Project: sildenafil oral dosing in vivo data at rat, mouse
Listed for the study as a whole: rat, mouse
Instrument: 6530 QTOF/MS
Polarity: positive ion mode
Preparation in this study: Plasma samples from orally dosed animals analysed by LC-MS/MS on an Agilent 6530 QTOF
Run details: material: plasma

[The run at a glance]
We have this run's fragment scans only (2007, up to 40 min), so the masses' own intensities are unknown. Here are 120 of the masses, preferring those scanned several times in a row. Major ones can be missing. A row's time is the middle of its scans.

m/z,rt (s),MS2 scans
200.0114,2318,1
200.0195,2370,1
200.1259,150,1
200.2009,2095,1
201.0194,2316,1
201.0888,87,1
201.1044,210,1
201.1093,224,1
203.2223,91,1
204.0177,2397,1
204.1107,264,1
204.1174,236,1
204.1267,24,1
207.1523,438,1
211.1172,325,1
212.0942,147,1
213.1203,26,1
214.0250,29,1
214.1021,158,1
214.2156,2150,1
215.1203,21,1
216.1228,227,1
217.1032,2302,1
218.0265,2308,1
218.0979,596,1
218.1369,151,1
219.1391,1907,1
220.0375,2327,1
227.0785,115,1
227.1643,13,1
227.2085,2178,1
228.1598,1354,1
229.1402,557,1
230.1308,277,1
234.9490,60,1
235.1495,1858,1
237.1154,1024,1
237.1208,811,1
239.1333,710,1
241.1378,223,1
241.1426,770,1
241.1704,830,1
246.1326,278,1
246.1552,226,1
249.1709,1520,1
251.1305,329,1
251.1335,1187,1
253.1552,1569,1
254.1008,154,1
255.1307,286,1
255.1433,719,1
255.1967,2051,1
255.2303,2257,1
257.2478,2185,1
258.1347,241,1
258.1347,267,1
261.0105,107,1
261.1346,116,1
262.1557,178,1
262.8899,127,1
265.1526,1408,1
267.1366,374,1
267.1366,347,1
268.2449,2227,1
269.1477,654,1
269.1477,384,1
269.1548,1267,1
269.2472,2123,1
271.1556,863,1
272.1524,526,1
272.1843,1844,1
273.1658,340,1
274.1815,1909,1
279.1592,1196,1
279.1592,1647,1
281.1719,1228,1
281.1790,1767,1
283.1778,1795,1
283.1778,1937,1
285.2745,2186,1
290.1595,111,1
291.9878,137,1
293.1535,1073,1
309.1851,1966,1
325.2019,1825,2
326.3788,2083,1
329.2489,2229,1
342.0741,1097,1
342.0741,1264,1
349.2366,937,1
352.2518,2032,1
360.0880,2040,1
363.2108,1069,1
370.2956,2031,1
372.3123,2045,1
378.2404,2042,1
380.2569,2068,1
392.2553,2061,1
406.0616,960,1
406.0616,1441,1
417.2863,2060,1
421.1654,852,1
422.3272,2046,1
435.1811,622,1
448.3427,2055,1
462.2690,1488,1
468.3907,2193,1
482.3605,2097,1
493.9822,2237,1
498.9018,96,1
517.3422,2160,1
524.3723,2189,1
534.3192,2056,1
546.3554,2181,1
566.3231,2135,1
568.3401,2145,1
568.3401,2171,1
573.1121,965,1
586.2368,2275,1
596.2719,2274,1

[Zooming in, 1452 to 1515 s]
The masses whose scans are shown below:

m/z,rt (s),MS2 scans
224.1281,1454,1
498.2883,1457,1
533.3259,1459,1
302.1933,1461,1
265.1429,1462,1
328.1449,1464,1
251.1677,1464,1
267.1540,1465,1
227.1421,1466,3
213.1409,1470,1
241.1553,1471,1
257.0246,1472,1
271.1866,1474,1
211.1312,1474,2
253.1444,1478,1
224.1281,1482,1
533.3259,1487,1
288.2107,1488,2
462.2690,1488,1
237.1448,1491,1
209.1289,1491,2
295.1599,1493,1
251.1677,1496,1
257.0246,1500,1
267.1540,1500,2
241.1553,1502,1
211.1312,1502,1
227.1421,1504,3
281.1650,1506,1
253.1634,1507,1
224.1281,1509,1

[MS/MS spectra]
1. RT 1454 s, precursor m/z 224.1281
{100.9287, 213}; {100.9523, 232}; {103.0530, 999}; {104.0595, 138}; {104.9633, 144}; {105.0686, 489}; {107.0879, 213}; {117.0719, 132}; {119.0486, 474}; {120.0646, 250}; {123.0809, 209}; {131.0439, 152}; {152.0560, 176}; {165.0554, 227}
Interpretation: Ion formula C12H18NO3+; adduct and structure open.

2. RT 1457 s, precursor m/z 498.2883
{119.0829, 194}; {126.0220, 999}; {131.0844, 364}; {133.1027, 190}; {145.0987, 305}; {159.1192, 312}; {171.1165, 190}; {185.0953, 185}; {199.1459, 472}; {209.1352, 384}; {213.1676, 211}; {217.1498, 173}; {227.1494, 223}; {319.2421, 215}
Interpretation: Ion formula C26H44NO6S+; adduct and structure open.

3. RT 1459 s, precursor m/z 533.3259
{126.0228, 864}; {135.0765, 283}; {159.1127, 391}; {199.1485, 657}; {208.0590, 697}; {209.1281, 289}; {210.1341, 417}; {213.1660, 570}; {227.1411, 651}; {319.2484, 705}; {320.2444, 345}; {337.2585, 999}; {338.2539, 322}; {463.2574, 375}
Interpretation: Likely formula C26H45NO7S ([M+NH4]+, ion C26H49N2O7S+).
Chance of each structure for C26H45NO7S [M+NH4]+:
  CC(CCC(=O)NCCS(=O)(=O)O)C1CCC2C3(O)CCC4CC(O)CCC4(C)C3CC(O)C12C, p=0.07
  Taurocholic acid, CC(CCC(=O)NCCS(=O)(=O)O)C1CCC2C3C(O)CC4CC(O)CCC4(C)C3CC(O)C12C, p=0.05
  other, p=0.88
Peak assignments:
  126.0228 = C2H8NO3S+
  135.0765 = C4H11N2O3+
  159.1127 = C7H15N2O2+
  199.1485 = C15H19+
  209.1281 = C11H17N2O2+
  210.1341 = C8H20NO5+
  319.2484 = C17H35O5+
  320.2444 = C16H34NO5+
  337.2585 = C17H37O6+
  338.2539 = C16H36NO6+

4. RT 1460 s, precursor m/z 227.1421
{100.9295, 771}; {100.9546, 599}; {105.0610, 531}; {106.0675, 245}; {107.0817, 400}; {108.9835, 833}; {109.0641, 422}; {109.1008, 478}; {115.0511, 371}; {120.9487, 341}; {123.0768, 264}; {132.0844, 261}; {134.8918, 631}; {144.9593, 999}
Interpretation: Low-mass fragments fit 109.1008 C8H13+, 107.0817 C3H11N2O2+.

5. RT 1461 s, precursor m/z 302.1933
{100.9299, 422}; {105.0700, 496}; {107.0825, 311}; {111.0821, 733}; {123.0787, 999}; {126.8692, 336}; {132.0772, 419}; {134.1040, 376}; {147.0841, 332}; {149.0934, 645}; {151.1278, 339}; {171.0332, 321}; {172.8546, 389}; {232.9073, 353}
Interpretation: Low-mass fragments fit 105.0700 C8H9+.

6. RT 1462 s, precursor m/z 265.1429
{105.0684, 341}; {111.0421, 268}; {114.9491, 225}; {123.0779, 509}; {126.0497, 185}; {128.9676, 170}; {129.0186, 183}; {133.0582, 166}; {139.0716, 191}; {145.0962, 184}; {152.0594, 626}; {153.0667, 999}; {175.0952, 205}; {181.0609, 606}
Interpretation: Tentative composition C15H21O4+. Some main peaks are unassigned, so the spectrum may be mixed.

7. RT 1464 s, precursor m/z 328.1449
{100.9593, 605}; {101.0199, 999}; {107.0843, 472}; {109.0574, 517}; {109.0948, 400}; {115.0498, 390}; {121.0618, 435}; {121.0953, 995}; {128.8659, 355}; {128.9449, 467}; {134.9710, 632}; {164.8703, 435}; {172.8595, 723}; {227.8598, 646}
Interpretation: Low-mass fragments fit 115.0498 C4H7N2O2+.

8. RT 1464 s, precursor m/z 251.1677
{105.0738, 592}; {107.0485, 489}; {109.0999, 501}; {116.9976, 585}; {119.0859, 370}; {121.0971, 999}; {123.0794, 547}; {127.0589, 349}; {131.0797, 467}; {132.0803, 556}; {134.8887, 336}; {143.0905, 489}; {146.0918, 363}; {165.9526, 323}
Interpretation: Unassigned.

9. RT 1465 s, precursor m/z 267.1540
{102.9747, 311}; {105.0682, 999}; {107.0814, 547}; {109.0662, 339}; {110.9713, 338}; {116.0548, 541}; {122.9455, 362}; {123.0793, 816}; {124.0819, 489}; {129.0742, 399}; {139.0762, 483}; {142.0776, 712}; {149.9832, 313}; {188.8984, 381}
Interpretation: Low-mass fragments fit 107.0814 C3H11N2O2+.

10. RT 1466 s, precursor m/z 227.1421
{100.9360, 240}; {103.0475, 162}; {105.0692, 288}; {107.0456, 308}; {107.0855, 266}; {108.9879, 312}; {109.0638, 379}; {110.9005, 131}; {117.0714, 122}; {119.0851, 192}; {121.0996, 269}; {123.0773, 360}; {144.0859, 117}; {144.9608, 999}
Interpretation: Low-mass fragments fit 119.0851 C9H11+, 107.0855 C8H11+, 105.0692 C8H9+.

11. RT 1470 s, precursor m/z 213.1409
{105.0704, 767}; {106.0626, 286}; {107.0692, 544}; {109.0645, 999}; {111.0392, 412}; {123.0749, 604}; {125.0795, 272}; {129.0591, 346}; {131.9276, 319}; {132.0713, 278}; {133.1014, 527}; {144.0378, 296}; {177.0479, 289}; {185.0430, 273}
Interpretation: Low-mass fragments fit 105.0704 C8H9+.

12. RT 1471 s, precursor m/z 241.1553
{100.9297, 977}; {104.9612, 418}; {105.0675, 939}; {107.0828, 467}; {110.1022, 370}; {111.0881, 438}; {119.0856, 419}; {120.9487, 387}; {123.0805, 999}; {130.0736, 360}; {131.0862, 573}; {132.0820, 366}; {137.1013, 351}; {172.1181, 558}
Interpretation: Tentative composition C12H21N2O3+. A better scan would help confirm this. Some main peaks are unassigned, so the spectrum may be mixed.

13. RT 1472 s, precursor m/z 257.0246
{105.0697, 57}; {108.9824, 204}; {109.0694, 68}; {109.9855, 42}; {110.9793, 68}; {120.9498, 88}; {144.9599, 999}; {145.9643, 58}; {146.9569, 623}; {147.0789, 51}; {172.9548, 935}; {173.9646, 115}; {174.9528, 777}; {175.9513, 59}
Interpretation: Likely inorganic or metal-containing ion.

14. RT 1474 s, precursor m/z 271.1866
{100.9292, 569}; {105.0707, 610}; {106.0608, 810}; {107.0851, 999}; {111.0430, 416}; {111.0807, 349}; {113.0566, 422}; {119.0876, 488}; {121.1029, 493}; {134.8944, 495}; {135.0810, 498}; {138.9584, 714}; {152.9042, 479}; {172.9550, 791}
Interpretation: Unassigned.

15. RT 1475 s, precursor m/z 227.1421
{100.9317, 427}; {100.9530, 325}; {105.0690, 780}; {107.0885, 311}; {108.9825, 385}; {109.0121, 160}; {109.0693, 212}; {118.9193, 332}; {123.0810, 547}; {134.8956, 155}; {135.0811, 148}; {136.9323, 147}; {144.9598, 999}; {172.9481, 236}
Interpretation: Low-mass fragments fit 135.0811 C9H11O+.

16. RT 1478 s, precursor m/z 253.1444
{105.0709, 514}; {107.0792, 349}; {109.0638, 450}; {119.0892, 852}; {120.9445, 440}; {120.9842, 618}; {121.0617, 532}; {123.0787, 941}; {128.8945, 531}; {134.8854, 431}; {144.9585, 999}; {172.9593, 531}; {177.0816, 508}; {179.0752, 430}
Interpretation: Tentative composition C14H21O4+. This spectrum alone may not be enough to confirm it. Some main peaks are unassigned, so the spectrum may be mixed.

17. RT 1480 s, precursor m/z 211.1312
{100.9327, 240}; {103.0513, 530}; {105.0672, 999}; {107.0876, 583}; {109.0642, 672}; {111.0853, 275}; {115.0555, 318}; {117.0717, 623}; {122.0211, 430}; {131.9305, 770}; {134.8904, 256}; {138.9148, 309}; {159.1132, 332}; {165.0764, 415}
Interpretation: Low-mass fragments fit 159.1132 C7H15N2O2+.

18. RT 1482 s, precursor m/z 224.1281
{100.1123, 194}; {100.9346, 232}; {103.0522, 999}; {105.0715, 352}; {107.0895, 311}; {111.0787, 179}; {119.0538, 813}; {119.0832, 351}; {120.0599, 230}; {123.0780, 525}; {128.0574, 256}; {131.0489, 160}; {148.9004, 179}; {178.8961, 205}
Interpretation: Tentative composition C12H18NO3+. Some main peaks are unassigned, so the spectrum may be mixed.

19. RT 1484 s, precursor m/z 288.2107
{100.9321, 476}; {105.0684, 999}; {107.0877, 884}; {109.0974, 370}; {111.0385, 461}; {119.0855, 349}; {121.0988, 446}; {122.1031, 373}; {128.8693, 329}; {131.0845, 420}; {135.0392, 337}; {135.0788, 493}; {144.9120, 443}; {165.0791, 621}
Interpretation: Unknown.

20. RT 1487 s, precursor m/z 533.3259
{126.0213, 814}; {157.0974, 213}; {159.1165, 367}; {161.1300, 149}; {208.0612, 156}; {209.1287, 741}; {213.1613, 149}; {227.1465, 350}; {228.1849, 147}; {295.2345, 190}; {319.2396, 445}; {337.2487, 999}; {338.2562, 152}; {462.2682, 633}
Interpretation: Likely formula C26H45NO7S ([M+NH4]+, ion C26H49N2O7S+). Likely class: Steroids and steroid derivatives.
Chance of each structure for C26H45NO7S [M+NH4]+:
  CC(CCC(=O)NCCS(=O)(=O)O)C1CCC2C3(O)CCC4CC(O)CCC4(C)C3CC(O)C12C, p=0.07
  taurohyocholic acid, CC(CCC(=O)NCCS(=O)(=O)O)C1CCC2C3C(O)C(O)C4CC(O)CCC4(C)C3CCC12C, p=0.06
  Taurocholic acid, CC(CCC(=O)NCCS(=O)(=O)O)C1CCC2C3C(O)CC4CC(O)CCC4(C)C3CC(O)C12C, p=0.06
  CC(CCC(=O)NCCS(=O)(=O)O)C1CCC2(O)C3C(O)CC4CC(O)CCC4(C)C3CCC12C, p=0.04
  CC(CCC(=O)NCCS(=O)(=O)O)C1CCC2C3CC(O)C4CC(O)CCC4(C)C3CC(O)C12C, p=0.03
  other, p=0.74
Peak assignments:
  157.0974 = C7H13N2O2+
  159.1165 = C12H15+
  208.0612 = C10H10NO4+
  209.1287 = C11H17N2O2+
  227.1465 = C13H23OS+
  319.2396 = C19H31N2O2+
  337.2487 = C19H33N2O3+
  338.2562 = C19H34N2O3+•
  462.2682 = C26H40NO4S+

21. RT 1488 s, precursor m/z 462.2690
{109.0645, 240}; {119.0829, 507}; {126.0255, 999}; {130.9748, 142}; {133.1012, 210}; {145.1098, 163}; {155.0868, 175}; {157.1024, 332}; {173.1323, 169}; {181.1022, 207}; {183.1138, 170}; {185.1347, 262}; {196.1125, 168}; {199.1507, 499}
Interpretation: Low-mass fragments fit 173.1323 C13H17+, 133.1012 C10H13+.

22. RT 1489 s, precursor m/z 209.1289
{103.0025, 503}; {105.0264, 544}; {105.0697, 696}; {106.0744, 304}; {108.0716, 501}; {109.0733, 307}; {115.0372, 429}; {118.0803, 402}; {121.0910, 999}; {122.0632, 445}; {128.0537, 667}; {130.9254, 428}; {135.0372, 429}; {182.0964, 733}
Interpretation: Possibly a dimer of the ion at 105.0697. Low-mass fragments fit 105.0697 C8H9+.

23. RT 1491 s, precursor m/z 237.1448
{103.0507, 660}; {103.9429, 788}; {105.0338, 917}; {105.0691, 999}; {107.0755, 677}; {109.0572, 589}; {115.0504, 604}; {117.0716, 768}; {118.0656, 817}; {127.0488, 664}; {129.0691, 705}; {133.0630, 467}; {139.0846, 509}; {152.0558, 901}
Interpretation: No annotation.

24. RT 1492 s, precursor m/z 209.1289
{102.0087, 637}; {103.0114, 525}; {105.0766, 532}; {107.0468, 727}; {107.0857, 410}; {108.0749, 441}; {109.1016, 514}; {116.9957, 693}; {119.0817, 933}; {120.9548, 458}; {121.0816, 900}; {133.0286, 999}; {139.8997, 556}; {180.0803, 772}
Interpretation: Low-mass fragments fit 109.1016 C8H13+, 107.0857 C8H11+.

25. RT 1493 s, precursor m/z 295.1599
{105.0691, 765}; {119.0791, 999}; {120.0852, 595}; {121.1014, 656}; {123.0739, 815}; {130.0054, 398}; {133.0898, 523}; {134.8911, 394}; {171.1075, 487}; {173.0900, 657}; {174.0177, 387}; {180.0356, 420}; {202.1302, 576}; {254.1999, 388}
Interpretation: Unknown.

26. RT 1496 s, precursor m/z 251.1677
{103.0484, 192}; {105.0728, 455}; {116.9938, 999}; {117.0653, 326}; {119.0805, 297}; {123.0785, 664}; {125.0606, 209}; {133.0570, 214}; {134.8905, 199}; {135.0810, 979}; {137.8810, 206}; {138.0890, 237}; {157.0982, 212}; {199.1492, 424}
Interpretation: Not annotated.

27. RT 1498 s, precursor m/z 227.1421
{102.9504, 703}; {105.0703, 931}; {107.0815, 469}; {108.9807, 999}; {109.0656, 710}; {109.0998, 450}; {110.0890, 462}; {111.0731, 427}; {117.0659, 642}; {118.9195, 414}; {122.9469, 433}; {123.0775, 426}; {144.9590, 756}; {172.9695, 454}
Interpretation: Low-mass fragments fit 109.0656 C7H9O+, 107.0815 C3H11N2O2+, 105.0703 C8H9+.

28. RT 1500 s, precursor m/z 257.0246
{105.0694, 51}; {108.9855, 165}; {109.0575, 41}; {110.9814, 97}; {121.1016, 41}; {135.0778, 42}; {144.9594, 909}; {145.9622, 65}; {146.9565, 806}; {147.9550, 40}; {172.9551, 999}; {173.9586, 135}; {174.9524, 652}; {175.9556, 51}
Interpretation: Likely inorganic or metal-containing ion.

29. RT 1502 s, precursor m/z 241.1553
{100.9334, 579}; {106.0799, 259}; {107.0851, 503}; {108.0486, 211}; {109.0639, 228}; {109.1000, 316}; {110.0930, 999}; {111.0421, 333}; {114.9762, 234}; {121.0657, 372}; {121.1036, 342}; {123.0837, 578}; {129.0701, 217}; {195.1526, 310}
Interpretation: Tentative composition C12H21N2O3+. A better scan would help confirm this. Some main peaks are unassigned, so the spectrum may be mixed.

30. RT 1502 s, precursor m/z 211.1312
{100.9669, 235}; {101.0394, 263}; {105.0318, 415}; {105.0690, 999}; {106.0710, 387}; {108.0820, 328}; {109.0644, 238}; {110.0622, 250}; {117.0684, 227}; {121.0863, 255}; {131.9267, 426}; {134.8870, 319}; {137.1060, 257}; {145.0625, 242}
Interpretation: Low-mass fragments fit 121.0863 C5H13O3+.

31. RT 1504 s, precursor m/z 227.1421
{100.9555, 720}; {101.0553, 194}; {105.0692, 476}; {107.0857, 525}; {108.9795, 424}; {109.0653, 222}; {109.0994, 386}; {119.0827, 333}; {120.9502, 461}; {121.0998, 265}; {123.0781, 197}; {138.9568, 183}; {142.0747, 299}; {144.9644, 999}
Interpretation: Low-mass fragments fit 109.0653 C7H9O+, 107.0857 C8H11+, 105.0692 C8H9+.

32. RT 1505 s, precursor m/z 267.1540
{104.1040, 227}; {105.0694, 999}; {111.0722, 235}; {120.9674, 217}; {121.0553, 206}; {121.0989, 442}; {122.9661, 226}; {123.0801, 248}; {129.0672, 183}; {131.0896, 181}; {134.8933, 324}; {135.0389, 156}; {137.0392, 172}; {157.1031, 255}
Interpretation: Low-mass fragments fit 105.0694 C8H9+.

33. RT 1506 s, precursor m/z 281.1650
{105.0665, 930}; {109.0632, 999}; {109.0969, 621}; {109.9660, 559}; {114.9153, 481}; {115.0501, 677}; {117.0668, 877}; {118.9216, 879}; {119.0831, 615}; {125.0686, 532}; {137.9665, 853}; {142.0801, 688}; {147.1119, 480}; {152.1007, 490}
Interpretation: Unknown.

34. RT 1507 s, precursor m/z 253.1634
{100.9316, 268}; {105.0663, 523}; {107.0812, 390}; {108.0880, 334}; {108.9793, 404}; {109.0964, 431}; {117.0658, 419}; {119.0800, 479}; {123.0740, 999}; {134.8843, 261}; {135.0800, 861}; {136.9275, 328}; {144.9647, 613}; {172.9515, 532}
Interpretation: Low-mass fragments fit 117.0658 C4H9N2O2+, 107.0812 C3H11N2O2+.

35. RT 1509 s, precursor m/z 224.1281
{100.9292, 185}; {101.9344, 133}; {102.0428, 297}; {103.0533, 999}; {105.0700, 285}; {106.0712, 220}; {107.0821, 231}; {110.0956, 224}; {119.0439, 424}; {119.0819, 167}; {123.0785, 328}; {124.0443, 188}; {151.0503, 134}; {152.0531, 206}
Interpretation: Tentative composition C12H18NO3+. Some main peaks are unassigned, so the spectrum may be mixed.

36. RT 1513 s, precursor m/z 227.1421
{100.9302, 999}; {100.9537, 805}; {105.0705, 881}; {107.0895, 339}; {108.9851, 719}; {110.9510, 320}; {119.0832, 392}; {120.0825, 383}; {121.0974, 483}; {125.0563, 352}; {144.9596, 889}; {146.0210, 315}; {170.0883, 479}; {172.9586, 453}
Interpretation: Low-mass fragments fit 121.0974 C4H13N2O2+, 105.0705 C8H9+.

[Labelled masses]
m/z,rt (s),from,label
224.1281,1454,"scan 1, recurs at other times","probably C12H18NO3+ (perhaps background, or a peak's tail)"
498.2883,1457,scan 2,probably C26H44NO6S+
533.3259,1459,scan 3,probably C26H45NO7S [M+NH4]+
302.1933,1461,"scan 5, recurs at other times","no label (perhaps background, or a peak's tail)"
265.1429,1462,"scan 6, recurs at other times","tentatively C15H21O4+ (the spectrum may be mixed) (perhaps background, or a peak's tail)"
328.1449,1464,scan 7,no label
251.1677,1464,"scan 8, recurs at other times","no label (perhaps background, or a peak's tail)"
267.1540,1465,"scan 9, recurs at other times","no label (perhaps background, or a peak's tail)"
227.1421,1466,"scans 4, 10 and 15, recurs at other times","no label (perhaps background, or a peak's tail)"
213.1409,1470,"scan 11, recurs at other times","no label (perhaps background, or a peak's tail)"
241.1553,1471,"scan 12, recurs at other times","tentatively C12H21N2O3+ (the spectrum may be mixed) (perhaps background, or a peak's tail)"
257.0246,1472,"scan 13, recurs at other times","probably an inorganic or metal-containing ion (perhaps background, or a peak's tail)"
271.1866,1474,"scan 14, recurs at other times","no label (perhaps background, or a peak's tail)"
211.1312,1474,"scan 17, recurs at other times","no label (perhaps background, or a peak's tail)"
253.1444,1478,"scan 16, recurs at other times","tentatively C14H21O4+ (the spectrum may be mixed) (perhaps background, or a peak's tail)"
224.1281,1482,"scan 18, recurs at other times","tentatively C12H18NO3+ (the spectrum may be mixed) (perhaps background, or a peak's tail)"
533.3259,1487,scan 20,probably C26H45NO7S [M+NH4]+
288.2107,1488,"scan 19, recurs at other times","no label (perhaps background, or a peak's tail)"
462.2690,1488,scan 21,no label
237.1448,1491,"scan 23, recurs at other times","no label (perhaps background, or a peak's tail)"
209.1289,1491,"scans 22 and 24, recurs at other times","no label (perhaps background, or a peak's tail)"
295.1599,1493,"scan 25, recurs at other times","no label (perhaps background, or a peak's tail)"
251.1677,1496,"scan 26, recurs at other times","no label (perhaps background, or a peak's tail)"
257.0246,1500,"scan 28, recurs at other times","probably an inorganic or metal-containing ion (perhaps background, or a peak's tail)"
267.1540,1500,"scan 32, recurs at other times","no label (perhaps background, or a peak's tail)"
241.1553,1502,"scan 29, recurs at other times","tentatively C12H21N2O3+ (the spectrum may be mixed) (perhaps background, or a peak's tail)"
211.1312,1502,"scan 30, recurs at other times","no label (perhaps background, or a peak's tail)"
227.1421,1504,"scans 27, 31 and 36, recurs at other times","no label (perhaps background, or a peak's tail)"
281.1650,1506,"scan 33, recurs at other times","no label (perhaps background, or a peak's tail)"
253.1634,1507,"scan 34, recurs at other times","no label (perhaps background, or a peak's tail)"
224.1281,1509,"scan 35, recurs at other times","tentatively C12H18NO3+ (the spectrum may be mixed) (perhaps background, or a peak's tail)"